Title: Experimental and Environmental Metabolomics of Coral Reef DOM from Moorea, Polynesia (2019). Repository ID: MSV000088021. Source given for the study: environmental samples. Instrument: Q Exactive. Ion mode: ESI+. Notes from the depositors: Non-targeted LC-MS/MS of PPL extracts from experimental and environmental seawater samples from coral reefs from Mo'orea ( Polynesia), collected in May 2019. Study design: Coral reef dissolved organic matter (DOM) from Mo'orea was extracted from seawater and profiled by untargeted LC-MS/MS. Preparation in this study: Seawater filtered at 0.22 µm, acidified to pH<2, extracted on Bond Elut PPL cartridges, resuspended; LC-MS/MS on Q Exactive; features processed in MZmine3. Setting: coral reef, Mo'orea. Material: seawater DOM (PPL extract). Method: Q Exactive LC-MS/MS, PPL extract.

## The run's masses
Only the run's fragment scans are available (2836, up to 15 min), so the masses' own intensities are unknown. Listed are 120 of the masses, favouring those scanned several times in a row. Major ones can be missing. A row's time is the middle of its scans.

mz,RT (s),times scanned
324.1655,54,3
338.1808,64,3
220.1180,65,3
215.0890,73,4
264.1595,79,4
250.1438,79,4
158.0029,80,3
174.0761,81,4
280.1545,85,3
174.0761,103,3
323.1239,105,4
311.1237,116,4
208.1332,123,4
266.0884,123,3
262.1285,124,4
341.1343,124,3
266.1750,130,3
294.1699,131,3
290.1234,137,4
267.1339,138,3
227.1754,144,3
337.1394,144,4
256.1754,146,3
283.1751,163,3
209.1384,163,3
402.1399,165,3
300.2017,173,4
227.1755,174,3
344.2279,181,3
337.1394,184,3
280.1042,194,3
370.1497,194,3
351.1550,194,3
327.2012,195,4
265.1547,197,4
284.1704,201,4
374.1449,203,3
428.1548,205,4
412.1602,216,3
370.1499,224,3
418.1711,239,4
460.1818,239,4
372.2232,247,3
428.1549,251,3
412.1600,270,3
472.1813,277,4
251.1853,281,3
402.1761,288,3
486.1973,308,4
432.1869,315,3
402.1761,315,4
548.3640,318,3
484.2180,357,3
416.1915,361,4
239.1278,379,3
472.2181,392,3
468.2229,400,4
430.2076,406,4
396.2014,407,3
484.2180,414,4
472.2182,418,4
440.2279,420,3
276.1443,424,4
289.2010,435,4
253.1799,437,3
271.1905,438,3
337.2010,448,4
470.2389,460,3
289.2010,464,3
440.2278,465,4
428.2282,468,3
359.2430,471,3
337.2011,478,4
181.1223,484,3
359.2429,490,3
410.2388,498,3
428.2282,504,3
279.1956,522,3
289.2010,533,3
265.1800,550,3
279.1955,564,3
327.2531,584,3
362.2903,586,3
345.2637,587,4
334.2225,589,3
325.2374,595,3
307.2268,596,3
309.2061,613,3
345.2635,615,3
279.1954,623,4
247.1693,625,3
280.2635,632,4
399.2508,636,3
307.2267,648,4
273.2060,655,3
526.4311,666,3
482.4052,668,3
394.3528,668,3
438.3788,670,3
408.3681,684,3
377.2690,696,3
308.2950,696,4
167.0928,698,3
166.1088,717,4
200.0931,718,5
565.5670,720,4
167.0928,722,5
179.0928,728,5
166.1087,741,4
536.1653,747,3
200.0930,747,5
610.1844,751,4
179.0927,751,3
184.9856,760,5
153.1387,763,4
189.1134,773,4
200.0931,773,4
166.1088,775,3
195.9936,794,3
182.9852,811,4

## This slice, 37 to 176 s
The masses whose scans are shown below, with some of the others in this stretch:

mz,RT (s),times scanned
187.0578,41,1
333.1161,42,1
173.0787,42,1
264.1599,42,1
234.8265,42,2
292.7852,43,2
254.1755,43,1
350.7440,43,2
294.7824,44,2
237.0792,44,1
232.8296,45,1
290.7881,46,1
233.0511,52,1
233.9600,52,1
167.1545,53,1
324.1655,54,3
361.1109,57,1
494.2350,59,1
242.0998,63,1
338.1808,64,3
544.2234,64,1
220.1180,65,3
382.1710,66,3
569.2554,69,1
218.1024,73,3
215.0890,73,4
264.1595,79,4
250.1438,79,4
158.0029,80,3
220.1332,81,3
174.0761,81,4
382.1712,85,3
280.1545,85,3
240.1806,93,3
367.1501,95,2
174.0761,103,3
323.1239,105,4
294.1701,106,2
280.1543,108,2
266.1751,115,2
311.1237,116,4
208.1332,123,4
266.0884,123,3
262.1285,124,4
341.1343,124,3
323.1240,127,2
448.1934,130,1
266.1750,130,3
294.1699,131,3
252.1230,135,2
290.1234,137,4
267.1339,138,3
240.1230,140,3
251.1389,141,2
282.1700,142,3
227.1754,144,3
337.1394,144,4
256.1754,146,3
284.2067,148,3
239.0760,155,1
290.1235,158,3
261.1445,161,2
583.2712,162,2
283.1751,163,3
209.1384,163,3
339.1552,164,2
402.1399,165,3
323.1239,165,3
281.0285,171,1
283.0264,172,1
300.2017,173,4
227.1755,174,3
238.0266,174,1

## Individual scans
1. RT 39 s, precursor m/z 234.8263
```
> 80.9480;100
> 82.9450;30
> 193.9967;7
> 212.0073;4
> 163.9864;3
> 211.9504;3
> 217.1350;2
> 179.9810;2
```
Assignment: Reads as inorganic or metal-containing ion.

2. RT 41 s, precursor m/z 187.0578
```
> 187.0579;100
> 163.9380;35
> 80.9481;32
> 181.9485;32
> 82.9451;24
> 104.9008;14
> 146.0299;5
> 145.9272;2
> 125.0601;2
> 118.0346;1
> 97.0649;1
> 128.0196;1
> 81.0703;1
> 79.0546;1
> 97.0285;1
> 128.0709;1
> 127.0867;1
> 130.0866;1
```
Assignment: Ion formula probably C6H12NaO5+. This scan alone may not settle the call. Some main peaks are unassigned, so the spectrum may be mixed.

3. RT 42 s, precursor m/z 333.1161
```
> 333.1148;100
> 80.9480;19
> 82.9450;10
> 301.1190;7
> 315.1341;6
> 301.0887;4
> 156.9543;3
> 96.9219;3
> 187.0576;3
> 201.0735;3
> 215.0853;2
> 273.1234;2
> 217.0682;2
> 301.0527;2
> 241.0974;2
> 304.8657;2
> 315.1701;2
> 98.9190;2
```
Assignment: Probably not a sample metabolite as such: calcium adduct ion, CaC12H25N2O4S+.

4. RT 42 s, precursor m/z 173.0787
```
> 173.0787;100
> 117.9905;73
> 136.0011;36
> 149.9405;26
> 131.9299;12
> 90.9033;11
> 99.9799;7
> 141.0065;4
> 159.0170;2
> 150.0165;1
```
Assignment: Reads as inorganic or metal-containing ion. This scan alone may not settle the call.

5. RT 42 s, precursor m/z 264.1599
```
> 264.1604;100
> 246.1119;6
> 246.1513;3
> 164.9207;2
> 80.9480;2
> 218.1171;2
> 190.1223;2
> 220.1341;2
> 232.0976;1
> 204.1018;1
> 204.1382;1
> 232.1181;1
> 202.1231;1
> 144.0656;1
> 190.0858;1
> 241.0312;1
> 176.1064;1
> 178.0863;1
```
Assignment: Ion formula probably C15H22NO3+. This scan alone may not settle the call.

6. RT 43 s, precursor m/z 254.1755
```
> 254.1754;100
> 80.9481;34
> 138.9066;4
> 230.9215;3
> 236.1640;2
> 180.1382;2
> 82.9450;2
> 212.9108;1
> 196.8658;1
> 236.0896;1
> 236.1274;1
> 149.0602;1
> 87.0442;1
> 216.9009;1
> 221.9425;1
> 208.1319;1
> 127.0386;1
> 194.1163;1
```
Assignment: Ion formula probably C14H24NO3+. This ion alone may not settle the call.

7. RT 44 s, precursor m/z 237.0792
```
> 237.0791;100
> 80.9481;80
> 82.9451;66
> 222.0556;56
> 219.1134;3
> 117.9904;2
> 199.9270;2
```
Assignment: Ion formula probably C9H17O5S+. This ion alone may not settle the call.

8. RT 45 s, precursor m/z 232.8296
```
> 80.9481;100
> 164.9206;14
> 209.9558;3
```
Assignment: Reads as inorganic or metal-containing ion.

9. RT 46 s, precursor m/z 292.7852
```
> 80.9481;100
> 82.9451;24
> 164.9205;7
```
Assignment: Reads as inorganic or metal-containing ion.

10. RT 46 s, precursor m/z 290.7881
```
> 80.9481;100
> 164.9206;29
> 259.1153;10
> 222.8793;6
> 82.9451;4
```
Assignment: Reads as inorganic or metal-containing ion.

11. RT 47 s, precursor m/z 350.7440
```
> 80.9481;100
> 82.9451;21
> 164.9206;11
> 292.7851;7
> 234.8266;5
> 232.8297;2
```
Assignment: Reads as inorganic or metal-containing ion.

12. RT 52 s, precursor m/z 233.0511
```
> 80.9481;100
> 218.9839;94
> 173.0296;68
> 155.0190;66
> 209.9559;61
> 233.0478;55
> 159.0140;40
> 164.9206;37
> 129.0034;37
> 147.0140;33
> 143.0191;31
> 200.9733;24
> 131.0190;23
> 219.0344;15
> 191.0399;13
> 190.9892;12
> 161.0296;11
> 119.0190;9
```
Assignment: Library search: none. No confident formula. Precursor loses C2H2O to 191.0399, C2H4O2 to 173.0296.

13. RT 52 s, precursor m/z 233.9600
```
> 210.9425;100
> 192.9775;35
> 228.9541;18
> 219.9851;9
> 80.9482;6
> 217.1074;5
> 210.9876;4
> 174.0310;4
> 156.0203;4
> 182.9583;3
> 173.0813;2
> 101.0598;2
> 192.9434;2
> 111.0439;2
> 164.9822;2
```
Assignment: Reads as inorganic or metal-containing ion.

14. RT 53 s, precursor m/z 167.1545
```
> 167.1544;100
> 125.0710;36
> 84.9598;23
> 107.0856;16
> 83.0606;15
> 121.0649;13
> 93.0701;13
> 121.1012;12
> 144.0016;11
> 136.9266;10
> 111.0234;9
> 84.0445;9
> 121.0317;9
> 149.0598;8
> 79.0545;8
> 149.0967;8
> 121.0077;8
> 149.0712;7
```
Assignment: Ion formula probably C10H19N2+. The call may need more than this one scan.

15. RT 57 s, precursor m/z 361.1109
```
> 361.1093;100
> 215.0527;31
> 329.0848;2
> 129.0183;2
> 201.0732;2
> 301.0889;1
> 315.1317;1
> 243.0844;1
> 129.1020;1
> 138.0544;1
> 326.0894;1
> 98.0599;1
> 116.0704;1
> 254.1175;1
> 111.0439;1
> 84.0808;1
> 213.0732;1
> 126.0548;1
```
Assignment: Ion formula probably C13H22NaO10+. This ion alone may not settle the call.
Peaks: 361.1093 precursor; 329.0848 C12H18NaO9+ loss of CH4O; 301.0889 C11H18NaO8+ loss of C2H4O2; 243.0844 C9H16NaO6+ loss of C4H6O4; 215.0527 C7H12NaO6+ loss of C6H10O4; 201.0732 C7H14NaO5+ loss of C6H8O5; 129.0183 C5H5O4+

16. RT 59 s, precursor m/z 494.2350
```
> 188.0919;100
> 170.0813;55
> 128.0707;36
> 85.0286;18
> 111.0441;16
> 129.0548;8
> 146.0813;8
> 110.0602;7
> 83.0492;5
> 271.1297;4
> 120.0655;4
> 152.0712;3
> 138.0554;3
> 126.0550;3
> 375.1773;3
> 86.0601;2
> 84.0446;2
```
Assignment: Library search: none. No confident formula. Small ions: 170.0813 C8H12NO3+, 146.0813 C6H12NO3+, 129.0548 C6H9O3+, 128.0707 C6H10NO2+, 111.0441 C6H7O2+, 110.0602 C6H8NO+, 85.0286 C4H5O2+.

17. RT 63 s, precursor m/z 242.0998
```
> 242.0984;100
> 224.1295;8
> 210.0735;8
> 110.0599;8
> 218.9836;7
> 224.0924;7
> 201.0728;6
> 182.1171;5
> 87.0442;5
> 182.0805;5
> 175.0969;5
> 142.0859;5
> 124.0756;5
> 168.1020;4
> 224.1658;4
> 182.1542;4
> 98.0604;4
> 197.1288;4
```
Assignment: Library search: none. No confident formula. Precursor loses CH4O to 210.0735. Small ions: 98.0604 C5H8NO+, 87.0442 C4H7O2+.

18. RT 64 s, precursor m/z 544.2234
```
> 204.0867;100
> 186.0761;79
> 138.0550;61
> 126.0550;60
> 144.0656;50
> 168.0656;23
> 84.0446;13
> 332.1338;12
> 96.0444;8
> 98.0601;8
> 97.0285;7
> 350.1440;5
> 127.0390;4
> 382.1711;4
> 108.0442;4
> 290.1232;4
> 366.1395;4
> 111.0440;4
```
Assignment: [M+H]+ of C21H37NO15; a weak lead is COC1OC(CO)C(O)C(OC2OC(CO)C(O)C(O)C2OC2OC(C)C(O)C(O)C2O)C1NC(C)=O or something close to it. Class: Organooxygen compounds.
Peaks: 382.1711 C15H28NO10+ loss of C6H10O5; 350.1440 C14H24NO9+ loss of C7H14O6; 332.1338 C14H22NO8+; 204.0867 C8H14NO5+; 186.0761 C8H12NO4+; 168.0656 C8H10NO3+; 144.0656 C6H10NO3+; 138.0550 C7H8NO2+; 127.0390 C6H7O3+; 126.0550 C6H8NO2+; 98.0601 C5H8NO+; 97.0285 C5H5O2+; 96.0444 C5H6NO+; 84.0446 C4H6NO+

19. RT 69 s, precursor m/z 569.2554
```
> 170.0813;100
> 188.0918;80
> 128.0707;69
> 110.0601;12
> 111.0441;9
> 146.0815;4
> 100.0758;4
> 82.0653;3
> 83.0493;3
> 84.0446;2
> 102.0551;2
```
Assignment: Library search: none. Ranked ion formulas (unconfirmed): C23H41N2O14+, score 0.78. Under C23H41N2O14+: assigned product ions: 188.0918 C8H14NO4+, 170.0813 C8H12NO3+, 128.0707 C6H10NO2+, 111.0441 C6H7O2+, 110.0601 C6H8NO+.

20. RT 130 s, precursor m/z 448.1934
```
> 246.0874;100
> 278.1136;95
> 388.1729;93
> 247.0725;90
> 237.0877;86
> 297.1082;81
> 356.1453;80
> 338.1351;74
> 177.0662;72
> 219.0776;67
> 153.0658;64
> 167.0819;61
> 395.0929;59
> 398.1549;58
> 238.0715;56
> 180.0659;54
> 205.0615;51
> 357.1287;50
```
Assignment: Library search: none. Ranked ion formulas (unconfirmed): C18H30N3O10+, score 0.09. Precursor loses C2H4O2 to 388.1729. Small ions: 167.0819 C8H11N2O2+, 153.0658 C7H9N2O2+.

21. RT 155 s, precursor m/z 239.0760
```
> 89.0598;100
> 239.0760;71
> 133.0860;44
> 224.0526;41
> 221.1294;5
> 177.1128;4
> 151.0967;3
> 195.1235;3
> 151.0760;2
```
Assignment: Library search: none. No confident formula. Small ions: 133.0860 C6H13O3+, 89.0598 C4H9O2+. Possible markers: 133.0860 (polyethylene glycol unit), 89.0598 (polyethylene glycol unit).

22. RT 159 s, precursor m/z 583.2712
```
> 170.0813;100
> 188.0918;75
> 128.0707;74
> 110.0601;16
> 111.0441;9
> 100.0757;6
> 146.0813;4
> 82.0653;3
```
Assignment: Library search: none. Ranked ion formulas (unconfirmed): C24H43N2O14+, score 0.65. Under C24H43N2O14+: fragment formulas: 188.0918 C8H14NO4+, 170.0813 C8H12NO3+, 128.0707 C6H10NO2+, 111.0441 C6H7O2+, 110.0601 C6H8NO+, 100.0757 C5H10NO+.

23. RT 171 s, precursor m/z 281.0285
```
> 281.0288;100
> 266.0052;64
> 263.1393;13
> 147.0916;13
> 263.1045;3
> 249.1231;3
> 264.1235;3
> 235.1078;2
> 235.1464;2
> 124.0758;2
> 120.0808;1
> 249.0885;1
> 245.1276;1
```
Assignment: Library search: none. Ranked ion formulas (unconfirmed): C12H14BrN2O+, score 0.66; C12H9O8+, score 0.10. If right, neutral C12H13BrN2O, [M+H]+.

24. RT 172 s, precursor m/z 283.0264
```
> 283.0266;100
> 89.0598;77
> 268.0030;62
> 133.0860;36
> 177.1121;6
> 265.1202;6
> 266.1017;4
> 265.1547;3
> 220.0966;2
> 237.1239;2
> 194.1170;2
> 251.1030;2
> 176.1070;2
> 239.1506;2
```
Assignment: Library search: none. No confident formula.

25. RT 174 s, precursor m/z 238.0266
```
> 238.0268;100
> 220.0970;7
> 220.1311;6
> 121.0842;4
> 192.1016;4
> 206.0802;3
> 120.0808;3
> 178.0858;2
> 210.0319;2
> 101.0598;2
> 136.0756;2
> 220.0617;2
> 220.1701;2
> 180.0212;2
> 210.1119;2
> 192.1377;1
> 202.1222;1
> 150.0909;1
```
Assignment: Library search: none. No confident formula. Precursor loses CO to 210.0319.

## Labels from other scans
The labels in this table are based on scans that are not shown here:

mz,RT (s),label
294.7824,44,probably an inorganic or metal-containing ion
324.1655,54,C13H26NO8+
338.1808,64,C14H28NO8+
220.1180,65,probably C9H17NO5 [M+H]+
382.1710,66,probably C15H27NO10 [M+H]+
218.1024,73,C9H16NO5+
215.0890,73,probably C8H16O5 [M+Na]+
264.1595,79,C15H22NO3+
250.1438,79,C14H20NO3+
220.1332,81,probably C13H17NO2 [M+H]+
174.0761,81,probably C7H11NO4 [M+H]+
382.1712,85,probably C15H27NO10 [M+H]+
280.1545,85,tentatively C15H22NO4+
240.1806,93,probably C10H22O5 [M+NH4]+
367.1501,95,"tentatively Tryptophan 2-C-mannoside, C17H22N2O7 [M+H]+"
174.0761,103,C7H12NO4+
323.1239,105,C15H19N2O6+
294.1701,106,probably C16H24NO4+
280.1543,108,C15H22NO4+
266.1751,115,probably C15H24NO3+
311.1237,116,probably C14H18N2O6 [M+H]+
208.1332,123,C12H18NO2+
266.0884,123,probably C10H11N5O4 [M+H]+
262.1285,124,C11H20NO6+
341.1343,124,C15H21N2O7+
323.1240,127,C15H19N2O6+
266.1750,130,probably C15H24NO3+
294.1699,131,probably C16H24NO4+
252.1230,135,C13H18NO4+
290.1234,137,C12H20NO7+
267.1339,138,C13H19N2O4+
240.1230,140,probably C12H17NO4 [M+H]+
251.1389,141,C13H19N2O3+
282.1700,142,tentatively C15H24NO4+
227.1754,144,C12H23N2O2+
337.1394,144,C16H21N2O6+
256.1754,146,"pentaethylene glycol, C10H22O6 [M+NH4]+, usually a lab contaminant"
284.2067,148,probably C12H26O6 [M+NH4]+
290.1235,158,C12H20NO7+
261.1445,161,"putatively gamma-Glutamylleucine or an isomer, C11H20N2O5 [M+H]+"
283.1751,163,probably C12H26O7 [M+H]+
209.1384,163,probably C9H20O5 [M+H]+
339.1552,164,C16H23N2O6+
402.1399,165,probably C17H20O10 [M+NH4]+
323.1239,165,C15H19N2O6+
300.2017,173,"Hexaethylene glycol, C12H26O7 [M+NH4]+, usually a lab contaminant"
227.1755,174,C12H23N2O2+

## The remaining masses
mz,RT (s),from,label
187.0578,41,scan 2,tentatively C6H12NaO5+ (the spectrum may be mixed)
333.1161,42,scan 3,probably a calcium adduct ion
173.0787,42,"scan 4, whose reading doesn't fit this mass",no label
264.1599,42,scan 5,tentatively C15H22NO3+
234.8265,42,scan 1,probably an inorganic or metal-containing ion
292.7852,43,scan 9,probably an inorganic or metal-containing ion
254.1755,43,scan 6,tentatively C14H24NO3+
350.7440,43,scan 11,probably an inorganic or metal-containing ion
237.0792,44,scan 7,tentatively C9H17O5S+
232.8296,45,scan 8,probably an inorganic or metal-containing ion
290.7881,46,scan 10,probably an inorganic or metal-containing ion
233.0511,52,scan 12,no label
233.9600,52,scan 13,probably an inorganic or metal-containing ion
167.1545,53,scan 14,tentatively C10H19N2+
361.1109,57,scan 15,tentatively C13H22NaO10+
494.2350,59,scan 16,no label
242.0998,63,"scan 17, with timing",probably [M+Na]+ of the molecule that gives 220.1180 (C9H17NO5)
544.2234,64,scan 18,"tentatively COC1OC(CO)C(O)C(OC2OC(CO)C(O)C(O)C2OC2OC(C)C(O)C(O)C2O)C1NC(C)=O or an isomer, C21H37NO15 [M+H]+"
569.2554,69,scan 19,no label
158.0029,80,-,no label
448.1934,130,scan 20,no label
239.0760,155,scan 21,no label
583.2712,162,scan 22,no label
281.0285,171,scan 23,no label
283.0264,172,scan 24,no label
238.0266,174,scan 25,no label

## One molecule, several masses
- At 65 s, 2 masses probably come from one molecule, C9H17NO5: 220.1180 [M+H]+ and 242.0998 [M+Na]+.